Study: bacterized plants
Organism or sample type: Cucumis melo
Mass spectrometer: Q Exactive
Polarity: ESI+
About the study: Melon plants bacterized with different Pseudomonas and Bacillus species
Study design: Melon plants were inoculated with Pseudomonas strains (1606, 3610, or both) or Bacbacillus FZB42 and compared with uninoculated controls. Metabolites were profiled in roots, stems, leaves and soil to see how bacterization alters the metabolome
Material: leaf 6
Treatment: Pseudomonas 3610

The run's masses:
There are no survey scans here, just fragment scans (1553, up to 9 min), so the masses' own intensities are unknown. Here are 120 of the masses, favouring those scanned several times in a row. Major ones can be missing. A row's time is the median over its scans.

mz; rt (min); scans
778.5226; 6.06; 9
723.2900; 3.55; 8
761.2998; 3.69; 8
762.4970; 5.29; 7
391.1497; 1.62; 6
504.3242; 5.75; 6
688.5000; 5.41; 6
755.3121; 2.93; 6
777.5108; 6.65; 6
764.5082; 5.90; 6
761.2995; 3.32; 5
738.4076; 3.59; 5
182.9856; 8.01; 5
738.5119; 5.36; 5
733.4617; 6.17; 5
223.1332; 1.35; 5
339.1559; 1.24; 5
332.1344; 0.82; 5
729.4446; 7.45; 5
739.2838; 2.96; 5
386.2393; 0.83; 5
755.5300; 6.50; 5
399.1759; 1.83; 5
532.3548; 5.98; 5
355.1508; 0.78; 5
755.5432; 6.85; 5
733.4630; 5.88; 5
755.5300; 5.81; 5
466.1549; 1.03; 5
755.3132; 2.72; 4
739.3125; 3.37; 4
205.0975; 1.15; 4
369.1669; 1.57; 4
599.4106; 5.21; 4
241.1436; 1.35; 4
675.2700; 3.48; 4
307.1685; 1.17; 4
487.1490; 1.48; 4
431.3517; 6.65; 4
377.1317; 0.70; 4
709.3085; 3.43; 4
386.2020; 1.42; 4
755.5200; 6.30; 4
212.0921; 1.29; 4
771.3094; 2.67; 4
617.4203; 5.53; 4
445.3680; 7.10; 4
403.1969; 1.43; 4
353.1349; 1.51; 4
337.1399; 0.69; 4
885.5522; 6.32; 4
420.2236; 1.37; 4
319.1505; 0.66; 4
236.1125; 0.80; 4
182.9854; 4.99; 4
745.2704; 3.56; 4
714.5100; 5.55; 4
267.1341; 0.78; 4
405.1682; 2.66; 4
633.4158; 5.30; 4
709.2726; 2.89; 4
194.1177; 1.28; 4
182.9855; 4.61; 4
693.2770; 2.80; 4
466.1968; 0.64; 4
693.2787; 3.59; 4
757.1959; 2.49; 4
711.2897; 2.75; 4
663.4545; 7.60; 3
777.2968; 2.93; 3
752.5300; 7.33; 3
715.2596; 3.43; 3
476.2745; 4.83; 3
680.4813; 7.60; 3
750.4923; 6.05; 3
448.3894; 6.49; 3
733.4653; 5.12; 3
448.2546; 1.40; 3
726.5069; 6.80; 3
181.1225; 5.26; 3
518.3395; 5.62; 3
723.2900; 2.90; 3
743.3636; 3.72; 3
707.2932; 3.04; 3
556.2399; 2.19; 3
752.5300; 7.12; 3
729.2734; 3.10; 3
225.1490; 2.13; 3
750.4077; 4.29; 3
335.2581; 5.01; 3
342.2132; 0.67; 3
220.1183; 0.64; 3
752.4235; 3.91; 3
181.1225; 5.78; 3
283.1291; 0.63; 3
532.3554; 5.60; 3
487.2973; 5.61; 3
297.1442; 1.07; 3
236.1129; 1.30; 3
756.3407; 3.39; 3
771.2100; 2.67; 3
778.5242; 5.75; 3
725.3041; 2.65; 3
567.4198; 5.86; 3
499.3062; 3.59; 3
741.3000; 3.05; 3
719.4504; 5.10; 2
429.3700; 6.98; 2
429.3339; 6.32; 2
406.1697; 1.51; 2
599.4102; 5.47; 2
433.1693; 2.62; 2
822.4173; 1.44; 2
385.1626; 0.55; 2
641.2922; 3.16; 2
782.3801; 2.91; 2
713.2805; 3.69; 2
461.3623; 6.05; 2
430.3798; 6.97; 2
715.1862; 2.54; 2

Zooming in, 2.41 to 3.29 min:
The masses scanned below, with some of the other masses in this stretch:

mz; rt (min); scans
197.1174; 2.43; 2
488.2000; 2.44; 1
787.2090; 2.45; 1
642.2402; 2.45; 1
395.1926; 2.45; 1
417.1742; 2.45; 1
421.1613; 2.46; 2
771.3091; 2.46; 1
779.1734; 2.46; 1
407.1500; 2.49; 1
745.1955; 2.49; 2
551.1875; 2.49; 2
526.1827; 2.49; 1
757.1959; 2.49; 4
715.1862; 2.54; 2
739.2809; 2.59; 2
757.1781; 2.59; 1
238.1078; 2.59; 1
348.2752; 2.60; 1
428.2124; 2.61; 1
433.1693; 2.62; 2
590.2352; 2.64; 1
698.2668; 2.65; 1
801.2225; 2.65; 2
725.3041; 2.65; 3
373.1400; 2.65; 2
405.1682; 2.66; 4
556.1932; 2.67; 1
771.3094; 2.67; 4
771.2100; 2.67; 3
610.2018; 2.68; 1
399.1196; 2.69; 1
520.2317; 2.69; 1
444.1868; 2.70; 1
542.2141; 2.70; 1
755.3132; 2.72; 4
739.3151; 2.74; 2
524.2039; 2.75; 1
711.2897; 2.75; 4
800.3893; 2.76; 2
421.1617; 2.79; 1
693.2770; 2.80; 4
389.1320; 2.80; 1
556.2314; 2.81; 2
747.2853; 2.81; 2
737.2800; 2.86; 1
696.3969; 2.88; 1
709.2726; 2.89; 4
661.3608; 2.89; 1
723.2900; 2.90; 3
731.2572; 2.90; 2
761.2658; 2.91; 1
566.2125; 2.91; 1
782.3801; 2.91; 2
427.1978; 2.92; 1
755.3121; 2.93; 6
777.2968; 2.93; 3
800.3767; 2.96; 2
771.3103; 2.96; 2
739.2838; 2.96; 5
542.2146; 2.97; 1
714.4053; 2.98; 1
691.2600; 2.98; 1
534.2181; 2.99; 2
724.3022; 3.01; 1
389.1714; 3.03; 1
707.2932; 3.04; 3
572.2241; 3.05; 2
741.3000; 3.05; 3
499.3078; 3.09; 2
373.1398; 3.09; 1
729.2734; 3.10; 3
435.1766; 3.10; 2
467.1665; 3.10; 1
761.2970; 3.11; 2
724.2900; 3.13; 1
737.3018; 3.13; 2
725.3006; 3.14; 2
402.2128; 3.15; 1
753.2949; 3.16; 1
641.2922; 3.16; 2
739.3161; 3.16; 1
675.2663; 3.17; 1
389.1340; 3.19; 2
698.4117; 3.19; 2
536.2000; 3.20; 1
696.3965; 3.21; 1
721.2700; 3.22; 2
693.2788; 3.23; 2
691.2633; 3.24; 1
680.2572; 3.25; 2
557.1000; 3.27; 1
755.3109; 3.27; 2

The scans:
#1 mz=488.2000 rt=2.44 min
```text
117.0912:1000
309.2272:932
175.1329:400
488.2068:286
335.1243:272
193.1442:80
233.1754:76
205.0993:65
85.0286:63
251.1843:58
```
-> By mass alone: 117.0912 C6H13O2+, 85.0286 C4H5O2+.

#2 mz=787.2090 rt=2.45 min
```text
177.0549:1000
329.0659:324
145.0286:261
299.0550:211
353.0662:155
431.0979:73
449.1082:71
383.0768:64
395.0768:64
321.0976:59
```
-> COc1cc(C=CC(=O)OCC2OC(OC3C(c4c(O)cc5oc(-c6ccc(O)c(O)c6)cc(=O)c5c4O)OC(CO)C(O)C3O)C(O)C(O)C2O)ccc1O or a close isomer (C37H38O19, [M+H]+). Likely class: Flavonoids.
Candidates for C37H38O19 [M+H]+, with the chance of each:
- COc1cc(C=CC(=O)OCC2OC(OC3C(c4c(O)cc5oc(-c6ccc(O)c(O)c6)cc(=O)c5c4O)OC(CO)C(O)C3O)C(O)C(O)C2O)ccc1O (0.19)
- 7-O-(6-feruoylglucosyl)isoorientin, COc1cc(C=CC(=O)OCC2OC(Oc3cc4oc(-c5ccc(O)c(O)c5)cc(=O)c4c(O)c3C3OC(CO)C(O)C(O)C3O)C(O)C(O)C2O)ccc1O (0.08)
- something else (0.73)
Assigned peaks:
- 449.1082: C21H21O11+
- 431.0979: C21H19O10+
- 395.0768: C21H15O8+
- 383.0768: C20H15O8+
- 353.0662: C19H13O7+
- 329.0659: C17H13O7+
- 321.0976: C16H17O7+
- 299.0550: C16H11O6+
- 177.0549: C10H9O3+
- 145.0286: C9H5O2+

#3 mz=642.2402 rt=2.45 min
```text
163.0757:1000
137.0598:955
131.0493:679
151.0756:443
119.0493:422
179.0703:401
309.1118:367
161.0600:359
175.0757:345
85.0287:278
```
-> C29H40NO15+; most likely C29H36O15 as [M+NH4]+. No structure assigned.
Candidates for C29H36O15 [M+NH4]+, with the chance of each:
- COc1cc(C=CCO)ccc1OC(CO)C(O)c1ccc(OC2OC(COC(=O)CC(=O)O)C(O)C(O)C2O)c(OC)c1 (in silico) (0.06)
- COc1cc(C(OC2OC(COC(=O)CC(=O)O)C(O)C(O)C2O)C(CO)Oc2ccc(C=CCO)cc2OC)ccc1O (in silico) (0.04)
- something else (0.90)
Assigned peaks:
- 309.1118: C19H17O4+
- 179.0703: C10H11O3+
- 175.0757: C11H11O2+
- 163.0757: C10H11O2+
- 161.0600: C10H9O2+
- 151.0756: C9H11O2+
- 137.0598: C8H9O2+
- 131.0493: C9H7O+
- 119.0493: C8H7O+
- 85.0287: C4H5O2+

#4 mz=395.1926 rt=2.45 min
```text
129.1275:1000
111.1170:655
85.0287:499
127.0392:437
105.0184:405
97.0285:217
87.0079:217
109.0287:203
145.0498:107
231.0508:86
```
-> C17H31O10+; most likely C17H30O10 as [M+H]+. No structure assigned. Likely class: Fatty Acyls.
Assigned peaks:
- 145.0498: C6H9O4+
- 129.1275: C8H17O+
- 127.0392: C6H7O3+
- 111.1170: C8H15+
- 109.0287: C6H5O2+
- 105.0184: C3H5O4+
- 97.0285: C5H5O2+
- 87.0079: C3H3O3+
- 85.0287: C4H5O2+

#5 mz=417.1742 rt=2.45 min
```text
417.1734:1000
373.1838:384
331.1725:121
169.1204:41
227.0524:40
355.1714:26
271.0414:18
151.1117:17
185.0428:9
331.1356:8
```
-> Appears at about the same time as scan 4, and the two masses fit one molecule, C17H30O10, as [M+H]+ there and [M+Na]+ here. That would make the ion C17H30NaO10+.
Assigned peaks:
- 417.1734: C17H30NaO10+ precursor
- 373.1838: C16H30NaO8+ (CO2 lost)
- 331.1725: C14H28NaO7+ (C3H2O3 lost)
- 227.0524: C8H12NaO6+
- 169.1204: C8H18NaO2+
- 151.1117: C10H15O+

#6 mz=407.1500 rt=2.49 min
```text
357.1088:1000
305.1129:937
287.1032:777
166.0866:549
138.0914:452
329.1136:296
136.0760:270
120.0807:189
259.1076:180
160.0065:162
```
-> By mass alone: 138.0914 C8H12NO+, 136.0760 C8H10NO+, 120.0807 C8H10N+.

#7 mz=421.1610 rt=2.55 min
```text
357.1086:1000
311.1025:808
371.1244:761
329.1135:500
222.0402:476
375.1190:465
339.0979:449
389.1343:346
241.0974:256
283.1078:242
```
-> C20H25N2O8+; most likely C20H24N2O8 as [M+H]+. No structure assigned.
Assigned peaks:
- 389.1343: C19H21N2O7+ (CH4O lost)
- 375.1190: C18H19N2O7+ (C2H6O lost)
- 371.1244: C19H19N2O6+
- 357.1086: C18H17N2O6+
- 339.0979: C18H15N2O5+
- 329.1135: C17H17N2O5+ (C3H8O3 lost)
- 311.1025: C17H15N2O4+
- 283.1078: C16H15N2O3+
- 241.0974: C14H13N2O2+
- 222.0402: C10H8NO5+

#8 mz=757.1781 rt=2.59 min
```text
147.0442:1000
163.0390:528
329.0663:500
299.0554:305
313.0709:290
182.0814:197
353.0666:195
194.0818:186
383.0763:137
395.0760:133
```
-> Formula C22H36N4O25 ([M+H]+), rings plus double bonds: 7. No structure assigned.
Assigned peaks:
- 313.0709: C17H13O6+
- 194.0818: C10H12NO3+
- 182.0814: C9H12NO3+
- 163.0390: C9H7O3+
- 147.0442: C9H7O2+

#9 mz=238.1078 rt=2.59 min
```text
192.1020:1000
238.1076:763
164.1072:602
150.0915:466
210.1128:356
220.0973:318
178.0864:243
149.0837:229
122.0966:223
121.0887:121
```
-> C12H16NO4+; most likely C12H15NO4 as [M+H]+. No structure assigned.
Assigned peaks:
- 238.1076: C12H16NO4+ precursor
- 220.0973: C12H14NO3+ (H2O lost)
- 210.1128: C11H16NO3+ (CO lost)
- 192.1020: C11H14NO2+ (CH2O2 lost)
- 178.0864: C10H12NO2+ (C2H4O2 lost)
- 164.1072: C10H14NO+ (C2H2O3 lost)
- 150.0915: C9H12NO+ (C3H4O3 lost)
- 149.0837: C9H11NO+•
- 122.0966: C8H12N+
- 121.0887: C8H11N+•

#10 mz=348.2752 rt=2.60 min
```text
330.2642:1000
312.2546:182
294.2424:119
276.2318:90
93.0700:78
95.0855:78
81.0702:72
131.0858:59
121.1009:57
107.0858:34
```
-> C18H38NO5+; most likely C18H37NO5 as [M+H]+. No structure assigned.
Assigned peaks:
- 330.2642: C18H36NO4+ (H2O lost)
- 312.2546: C18H34NO3+ (2 H2O lost)
- 294.2424: C18H32NO2+ (3 H2O lost)
- 276.2318: C18H30NO+
- 131.0858: C10H11+
- 121.1009: C9H13+
- 95.0855: C7H11+
- 93.0700: C7H9+
- 81.0702: C6H9+

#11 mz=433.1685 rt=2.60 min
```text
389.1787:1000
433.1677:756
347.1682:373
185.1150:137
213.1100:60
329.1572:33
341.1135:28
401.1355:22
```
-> C17H30NaO11+; most likely C17H30O11 as [M+Na]+. No structure assigned.
Assigned peaks:
- 433.1677: C17H30NaO11+ precursor
- 389.1787: C16H30NaO9+ (CO2 lost)
- 347.1682: C14H28NaO8+ (C3H2O3 lost)
- 213.1100: C9H18NaO4+
- 185.1150: C8H18NaO3+

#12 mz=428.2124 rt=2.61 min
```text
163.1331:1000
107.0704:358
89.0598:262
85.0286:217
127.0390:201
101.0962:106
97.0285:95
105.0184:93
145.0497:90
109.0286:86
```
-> Appears at about the same time as scan 11, and together they fit one molecule, C17H30O11, as [M+Na]+ there and [M+NH4]+ here. So this ion is probably C17H34NO11+.
Candidates for C17H30O11 [M+NH4]+, with the chance of each:
- CCCCOCCOCCOC1OC(COC(=O)CC(=O)O)C(O)C(O)C1O (in silico) (0.22)
- something else (0.78)
Assigned peaks:
- 163.1331: C8H19O3+
- 145.0497: C6H9O4+
- 127.0390: C6H7O3+
- 109.0286: C6H5O2+
- 107.0704: C4H11O3+
- 105.0184: C3H5O4+
- 101.0962: C6H13O+
- 97.0285: C5H5O2+
- 89.0598: C4H9O2+
- 85.0286: C4H5O2+

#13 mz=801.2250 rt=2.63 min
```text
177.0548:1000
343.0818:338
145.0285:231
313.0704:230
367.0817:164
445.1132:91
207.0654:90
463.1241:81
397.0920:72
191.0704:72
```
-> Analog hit: a known compound | COc1cc(C=CC(=O)OC2C(c3c(O)cc4oc(-c5ccc(O)c(OC)c5)cc(=O)c4c3O)OC(CO)C(O)C2OC2OC(CO)C(O)C(O)C2OC2OC(CO)C(O)C(O)C2O)ccc1O | [M+H]+ | delta -162.0528 | -C6H10O5. That gives C38H40O19 ([M+H]+). The formula is firmer than the structure.
Assigned peaks:
- 463.1241: C22H23O11+
- 445.1132: C22H21O10+
- 367.0817: C20H15O7+
- 343.0818: C18H15O7+
- 313.0704: C17H13O6+
- 177.0548: C10H9O3+
- 145.0285: C9H5O2+

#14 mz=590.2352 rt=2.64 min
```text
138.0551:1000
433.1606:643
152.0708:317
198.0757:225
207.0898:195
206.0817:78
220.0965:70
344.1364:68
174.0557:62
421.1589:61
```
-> By mass alone: 152.0708 C8H10NO2+, 138.0551 C7H8NO2+. Ranked ion formulas (unconfirmed): C28H36N3O11+ 0.17.

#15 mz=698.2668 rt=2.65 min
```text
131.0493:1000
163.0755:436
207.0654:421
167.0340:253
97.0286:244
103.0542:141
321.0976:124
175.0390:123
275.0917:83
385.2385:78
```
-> C32H44NO16+; most likely C32H40O16 as [M+NH4]+. No structure assigned.
Assigned peaks:
- 385.2385: C24H33O4+
- 321.0976: C16H17O7+
- 275.0917: C15H15O5+
- 207.0654: C11H11O4+
- 175.0390: C10H7O3+
- 167.0340: C8H7O4+
- 163.0755: C10H11O2+
- 131.0493: C9H7O+
- 103.0542: C8H7+
- 97.0286: C5H5O2+

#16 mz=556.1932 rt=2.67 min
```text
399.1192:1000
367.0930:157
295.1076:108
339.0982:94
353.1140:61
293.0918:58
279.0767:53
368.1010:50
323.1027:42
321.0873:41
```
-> Ranked ion formulas (unconfirmed): C27H30N3O10+ 0.20.

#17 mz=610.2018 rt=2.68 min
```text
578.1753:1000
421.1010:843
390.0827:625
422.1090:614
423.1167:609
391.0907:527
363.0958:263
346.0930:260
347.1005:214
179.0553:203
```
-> Composition C28H33N3NaO11+; not identified further. This ion alone may not settle the call.
Assigned peaks:
- 578.1753: C27H29N3NaO10+ (CH4O lost)
- 423.1167: C20H20N2NaO7+
- 422.1090: C19H20NO10+
- 421.1010: C20H18N2NaO7+
- 391.0907: C19H16N2NaO6+
- 390.0827: C18H16NO9+
- 363.0958: C18H16N2NaO5+
- 347.1005: C18H16N2NaO4+
- 346.0930: C17H16NO7+
- 179.0553: C6H11O6+

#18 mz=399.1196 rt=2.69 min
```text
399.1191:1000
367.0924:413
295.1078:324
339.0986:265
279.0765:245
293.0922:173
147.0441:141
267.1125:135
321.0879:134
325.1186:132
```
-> Composition C20H19N2O7+; not identified further.
Assigned peaks:
- 399.1191: C20H19N2O7+ precursor
- 367.0924: C19H15N2O6+ (CH4O lost)
- 339.0986: C18H15N2O5+ (C2H4O2 lost)
- 325.1186: C18H17N2O4+ (C2H2O3 lost)
- 321.0879: C18H13N2O4+ (C2H6O3 lost)
- 295.1078: C17H15N2O3+
- 293.0922: C17H13N2O3+
- 279.0765: C16H11N2O3+
- 267.1125: C16H15N2O2+
- 147.0441: C9H7O2+

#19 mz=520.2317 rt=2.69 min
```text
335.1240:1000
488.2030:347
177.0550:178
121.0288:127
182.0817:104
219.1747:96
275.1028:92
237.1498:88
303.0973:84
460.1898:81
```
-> Unassigned.

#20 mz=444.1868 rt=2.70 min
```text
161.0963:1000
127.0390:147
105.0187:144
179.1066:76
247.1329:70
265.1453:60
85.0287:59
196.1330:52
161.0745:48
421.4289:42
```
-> C20H30NO10+; most likely C20H26O10 as [M+NH4]+. No structure assigned. This scan alone may not settle the call.
Assigned peaks:
- 247.1329: C15H19O3+
- 196.1330: C11H18NO2+
- 179.1066: C11H15O2+
- 161.0963: C11H13O+
- 127.0390: C6H7O3+
- 105.0187: C3H5O4+
- 85.0287: C4H5O2+

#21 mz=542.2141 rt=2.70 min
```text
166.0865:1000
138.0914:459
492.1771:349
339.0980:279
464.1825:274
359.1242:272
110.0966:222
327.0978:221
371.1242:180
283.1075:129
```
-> C27H32N3O9+; most likely C27H31N3O9 as [M+H]+. No structure assigned.
Assigned peaks:
- 492.1771: C26H26N3O7+
- 464.1825: C25H26N3O6+ (C2H6O3 lost)
- 371.1242: C19H19N2O6+
- 359.1242: C18H19N2O6+
- 339.0980: C18H15N2O5+
- 327.0978: C17H15N2O5+
- 283.1075: C16H15N2O3+
- 166.0865: C9H12NO2+
- 138.0914: C8H12NO+
- 110.0966: C7H12N+

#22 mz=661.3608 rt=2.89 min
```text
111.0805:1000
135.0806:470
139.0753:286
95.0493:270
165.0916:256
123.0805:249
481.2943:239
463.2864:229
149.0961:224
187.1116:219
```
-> Composition C36H53O11+; not identified further. Likely class: Steroids and steroid derivatives.
Assigned peaks:
- 481.2943: C30H41O5+
- 463.2864: C30H39O4+
- 187.1116: C13H15O+
- 165.0916: C10H13O2+
- 149.0961: C10H13O+
- 139.0753: C8H11O2+
- 135.0806: C9H11O+
- 123.0805: C8H11O+
- 111.0805: C7H11O+
- 95.0493: C6H7O+

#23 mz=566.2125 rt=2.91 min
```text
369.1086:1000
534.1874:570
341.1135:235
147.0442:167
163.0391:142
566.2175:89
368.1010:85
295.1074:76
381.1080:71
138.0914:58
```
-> Mass differences fit CH4O to 534.1874. By mass alone: 138.0914 C8H12NO+.

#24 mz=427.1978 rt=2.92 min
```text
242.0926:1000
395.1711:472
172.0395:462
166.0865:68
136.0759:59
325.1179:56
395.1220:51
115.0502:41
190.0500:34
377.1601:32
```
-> C22H27N4O5+; most likely C22H26N4O5 as [M+H]+. No structure assigned.
Assigned peaks:
- 395.1711: C21H23N4O4+ (CH4O lost)
- 325.1179: C18H17N2O4+
- 242.0926: C13H12N3O2+
- 172.0395: C10H6NO2+
- 166.0865: C9H12NO2+
- 136.0759: C8H10NO+
- 115.0502: C4H7N2O2+

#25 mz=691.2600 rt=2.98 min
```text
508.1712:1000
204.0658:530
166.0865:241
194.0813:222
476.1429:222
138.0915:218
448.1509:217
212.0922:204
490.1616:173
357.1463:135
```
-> By mass alone: 138.0915 C8H12NO+.

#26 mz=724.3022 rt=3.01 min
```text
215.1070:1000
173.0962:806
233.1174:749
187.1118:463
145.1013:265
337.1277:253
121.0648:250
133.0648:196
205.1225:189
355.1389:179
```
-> Best ion formula, uncertain: C31H50NO18+.
Assigned peaks:
- 355.1389: C17H23O8+
- 337.1277: C17H21O7+
- 233.1174: C14H17O3+
- 215.1070: C14H15O2+
- 205.1225: C13H17O2+
- 187.1118: C13H15O+
- 173.0962: C12H13O+
- 145.1013: C11H13+
- 133.0648: C9H9O+
- 121.0648: C8H9O+

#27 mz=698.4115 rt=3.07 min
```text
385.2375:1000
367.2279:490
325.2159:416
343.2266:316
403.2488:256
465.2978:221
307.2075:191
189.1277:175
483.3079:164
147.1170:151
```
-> C36H60NO12+; most likely C36H56O12 as [M+NH4]+. No structure assigned.
Candidates for C36H56O12 [M+NH4]+, with the chance of each:
- CC(C)(O)C=CC(O)C(C)(O)C1C(O)CC2(C)C3CC=C4C(CC(OC5OC(CO)C(O)C(O)C5O)C(=O)C4(C)C)C3(C)C(=O)CC12C (in silico) (0.11)
- CC1(C)C(=O)C(OC2OC(CO)C(O)C(O)C2O)CC2C1=CCC1C2(C)C(=O)CC2(C)C(C3(C)OC(C(C)(C)O)CC3O)C(O)CC12C (0.06)
- CC(=CC1CC(C)(O)C2C(CC3(C)C4C(O)C=C5C(CC(OC6OC(CO)C(O)C(O)C6O)C(O)C5(C)C)C4(C)C(=O)CC23C)O1)CO (0.04)
- something else (0.79)
Assigned peaks:
- 403.2488: C24H35O5+
- 385.2375: C24H33O4+
- 367.2279: C24H31O3+
- 343.2266: C22H31O3+
- 325.2159: C22H29O2+
- 189.1277: C13H17O+
- 147.1170: C11H15+

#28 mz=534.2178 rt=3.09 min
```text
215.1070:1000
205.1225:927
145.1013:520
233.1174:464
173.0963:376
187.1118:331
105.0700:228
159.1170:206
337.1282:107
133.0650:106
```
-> C23H36NO13+; most likely C23H32O13 as [M+NH4]+. No structure assigned. This scan alone may not settle the call.
Assigned peaks:
- 337.1282: C17H21O7+
- 233.1174: C14H17O3+
- 215.1070: C14H15O2+
- 205.1225: C13H17O2+
- 187.1118: C13H15O+
- 173.0963: C12H13O+
- 159.1170: C12H15+
- 145.1013: C11H13+
- 133.0650: C9H9O+
- 105.0700: C8H9+

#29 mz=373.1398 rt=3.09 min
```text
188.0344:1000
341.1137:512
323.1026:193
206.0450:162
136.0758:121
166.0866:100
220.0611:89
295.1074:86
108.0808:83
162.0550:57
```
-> Best ion formula, uncertain: C19H21N2O6+.
Assigned peaks:
- 341.1137: C18H17N2O5+ (CH4O lost)
- 323.1026: C18H15N2O4+
- 295.1074: C17H15N2O3+ (C2H6O3 lost)
- 220.0611: C11H10NO4+
- 206.0450: C10H8NO4+
- 188.0344: C10H6NO3+
- 166.0866: C9H12NO2+
- 162.0550: C9H8NO2+
- 136.0758: C8H10NO+
- 108.0808: C7H10N+

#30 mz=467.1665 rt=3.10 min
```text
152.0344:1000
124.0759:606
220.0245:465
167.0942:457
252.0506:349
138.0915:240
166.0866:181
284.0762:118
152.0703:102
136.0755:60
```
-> Ranked ion formulas (unconfirmed): C21H27N2O10+ 0.64. Top candidate: [M+H]+ of C21H26N2O10. Assuming C21H27N2O10+: assigned ions: 284.0762 C12H14NO7+, 252.0506 C11H10NO6+, 220.0245 C10H6NO5+, 166.0866 C9H12NO2+, 152.0703 C8H10NO2+, 152.0344 C7H6NO3+, 138.0915 C8H12NO+, 136.0755 C8H10NO+, 124.0759 C7H10NO+.

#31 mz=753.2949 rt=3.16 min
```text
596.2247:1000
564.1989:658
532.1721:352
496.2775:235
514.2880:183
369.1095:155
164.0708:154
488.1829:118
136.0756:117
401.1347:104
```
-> By mass alone: 136.0756 C8H10NO+.

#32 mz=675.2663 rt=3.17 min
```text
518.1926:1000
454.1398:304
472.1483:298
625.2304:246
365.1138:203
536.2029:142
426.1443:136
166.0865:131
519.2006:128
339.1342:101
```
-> C35H39N4O10+; most likely C35H38N4O10 as [M+H]+. No structure assigned. Likely class: Tetrapyrroles and derivatives.
Assigned peaks:
- 625.2304: C34H33N4O8+
- 536.2029: C28H30N3O8+
- 519.2006: C30H31O8+
- 518.1926: C28H28N3O7+
- 472.1483: C23H24N2O9+•
- 454.1398: C26H20N3O5+
- 426.1443: C25H20N3O4+
- 365.1138: C20H17N2O5+
- 339.1342: C19H19N2O4+
- 166.0865: C9H12NO2+

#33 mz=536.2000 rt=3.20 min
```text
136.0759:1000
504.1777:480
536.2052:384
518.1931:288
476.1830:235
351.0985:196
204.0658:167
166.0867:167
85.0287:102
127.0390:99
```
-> C28H30N3O8+; most likely C28H29N3O8 as [M+H]+. No structure assigned.
Assigned peaks:
- 536.2052: C28H30N3O8+ precursor
- 518.1931: C28H28N3O7+ (H2O lost)
- 504.1777: C27H26N3O7+ (CH4O lost)
- 476.1830: C26H26N3O6+ (C2H4O2 lost)
- 351.0985: C19H15N2O5+
- 204.0658: C11H10NO3+
- 166.0867: C9H12NO2+
- 136.0759: C8H10NO+
- 127.0390: C6H7O3+
- 85.0287: C4H5O2+

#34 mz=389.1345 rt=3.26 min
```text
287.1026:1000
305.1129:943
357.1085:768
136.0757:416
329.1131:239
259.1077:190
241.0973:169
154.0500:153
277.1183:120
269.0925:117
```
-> C19H21N2O7+; most likely C19H20N2O7 as [M+H]+. No structure assigned.
Assigned peaks:
- 357.1085: C18H17N2O6+ (CH4O lost)
- 329.1131: C17H17N2O5+ (C2H4O2 lost)
- 305.1129: C15H17N2O5+ (C4H4O2 lost)
- 287.1026: C15H15N2O4+
- 277.1183: C14H17N2O4+
- 269.0925: C15H13N2O3+
- 259.1077: C14H15N2O3+
- 241.0973: C14H13N2O2+
- 154.0500: C7H8NO3+
- 136.0757: C8H10NO+

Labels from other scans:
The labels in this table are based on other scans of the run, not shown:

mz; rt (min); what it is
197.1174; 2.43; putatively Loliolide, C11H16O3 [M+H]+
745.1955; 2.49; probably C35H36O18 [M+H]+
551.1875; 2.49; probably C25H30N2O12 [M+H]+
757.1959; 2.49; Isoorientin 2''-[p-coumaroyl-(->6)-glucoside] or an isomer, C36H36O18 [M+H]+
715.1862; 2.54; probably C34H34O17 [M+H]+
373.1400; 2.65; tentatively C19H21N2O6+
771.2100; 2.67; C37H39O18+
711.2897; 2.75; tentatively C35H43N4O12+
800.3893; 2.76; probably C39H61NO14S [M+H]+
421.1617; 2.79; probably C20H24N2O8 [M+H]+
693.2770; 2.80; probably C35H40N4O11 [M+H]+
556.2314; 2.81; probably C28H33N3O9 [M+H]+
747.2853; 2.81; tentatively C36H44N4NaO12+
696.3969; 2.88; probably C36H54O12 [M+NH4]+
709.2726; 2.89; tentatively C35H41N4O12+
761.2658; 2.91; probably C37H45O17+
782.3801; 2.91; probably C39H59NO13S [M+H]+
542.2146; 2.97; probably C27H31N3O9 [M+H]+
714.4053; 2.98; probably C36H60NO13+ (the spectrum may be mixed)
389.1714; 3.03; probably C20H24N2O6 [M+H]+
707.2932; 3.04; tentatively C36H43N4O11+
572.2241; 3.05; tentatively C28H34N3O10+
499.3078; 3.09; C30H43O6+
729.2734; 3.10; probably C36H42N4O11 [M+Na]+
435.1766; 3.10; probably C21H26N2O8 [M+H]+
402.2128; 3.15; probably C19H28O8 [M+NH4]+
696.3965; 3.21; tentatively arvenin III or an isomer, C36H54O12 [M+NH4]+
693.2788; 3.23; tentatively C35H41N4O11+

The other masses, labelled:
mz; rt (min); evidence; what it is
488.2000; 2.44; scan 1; not assigned
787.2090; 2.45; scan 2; COc1cc(C=CC(=O)OCC2OC(OC3C(c4c(O)cc5oc(-c6ccc(O)c(O)c6)cc(=O)c5c4O)OC(CO)C(O)C3O)C(O)C(O)C2O)ccc1O or an isomer, C37H38O19 [M+H]+
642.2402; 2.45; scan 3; probably C29H36O15 [M+NH4]+
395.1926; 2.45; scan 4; probably C17H30O10 [M+H]+
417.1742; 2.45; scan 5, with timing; probably [M+Na]+ of the molecule that gives 395.1926 (C17H30O10)
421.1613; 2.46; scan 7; probably C20H24N2O8 [M+H]+
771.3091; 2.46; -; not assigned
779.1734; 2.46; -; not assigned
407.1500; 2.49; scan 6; not assigned
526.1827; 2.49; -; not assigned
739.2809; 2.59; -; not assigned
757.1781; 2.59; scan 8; probably C22H36N4O25 [M+H]+
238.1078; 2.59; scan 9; probably C12H15NO4 [M+H]+
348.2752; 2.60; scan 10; probably C18H37NO5 [M+H]+
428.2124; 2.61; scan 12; probably C17H30O11 [M+NH4]+
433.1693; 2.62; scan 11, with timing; probably [M+Na]+ of the molecule that gives 428.2124 (C17H30O11)
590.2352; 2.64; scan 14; not assigned
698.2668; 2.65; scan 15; probably C32H40O16 [M+NH4]+
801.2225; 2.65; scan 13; probably C38H40O19 [M+H]+
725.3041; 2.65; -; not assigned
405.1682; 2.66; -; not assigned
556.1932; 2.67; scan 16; not assigned
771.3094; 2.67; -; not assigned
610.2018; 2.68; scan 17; probably C28H33N3NaO11+
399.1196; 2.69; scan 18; C20H19N2O7+
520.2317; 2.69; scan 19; not assigned
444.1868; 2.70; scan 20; probably C20H26O10 [M+NH4]+
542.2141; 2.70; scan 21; probably C27H31N3O9 [M+H]+
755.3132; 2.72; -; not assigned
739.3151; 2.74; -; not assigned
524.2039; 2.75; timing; probably [M+H-H2O]+ of the molecule that gives 542.2141 (C27H31N3O9)
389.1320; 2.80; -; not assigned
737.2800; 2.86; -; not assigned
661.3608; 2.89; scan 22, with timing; probably [M+H-H2O]+ of the molecule that gives 696.3969 (C36H54O12)
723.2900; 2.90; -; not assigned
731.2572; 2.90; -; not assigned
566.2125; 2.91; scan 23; not assigned
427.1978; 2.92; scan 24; probably C22H26N4O5 [M+H]+
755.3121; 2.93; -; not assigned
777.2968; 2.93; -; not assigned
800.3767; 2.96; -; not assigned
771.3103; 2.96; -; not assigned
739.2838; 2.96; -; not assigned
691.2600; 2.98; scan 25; not assigned
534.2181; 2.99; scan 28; probably C23H32O13 [M+NH4]+
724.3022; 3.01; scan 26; tentatively C31H50NO18+
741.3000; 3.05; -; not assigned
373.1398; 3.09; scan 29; tentatively C19H21N2O6+
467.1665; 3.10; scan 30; not assigned
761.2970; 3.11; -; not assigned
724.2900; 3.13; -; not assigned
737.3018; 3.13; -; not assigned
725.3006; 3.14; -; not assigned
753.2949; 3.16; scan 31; not assigned
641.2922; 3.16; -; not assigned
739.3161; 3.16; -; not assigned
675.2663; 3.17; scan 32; probably C35H38N4O10 [M+H]+
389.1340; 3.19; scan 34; probably C19H20N2O7 [M+H]+
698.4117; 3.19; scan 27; probably C36H56O12 [M+NH4]+
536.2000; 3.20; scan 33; probably C28H29N3O8 [M+H]+
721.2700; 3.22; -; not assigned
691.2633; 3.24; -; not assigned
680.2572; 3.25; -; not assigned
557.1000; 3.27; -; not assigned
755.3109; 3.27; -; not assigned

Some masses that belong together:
- At 2.45 min, 2 masses probably come from one molecule, C17H30O10: 395.1926 [M+H]+ and 417.1742 [M+Na]+.
- At 2.61 min, 2 masses probably come from one molecule, C17H30O11: 428.2124 [M+NH4]+ and 433.1693 [M+Na]+.
- At 2.70 min, 2 masses probably come from one molecule, C27H31N3O9: 542.2141 [M+H]+ and 524.2039 [M+H-H2O]+.
- At 2.88 min, 2 masses probably come from one molecule, C36H54O12: 696.3969 [M+NH4]+ and 661.3608 [M+H-H2O]+.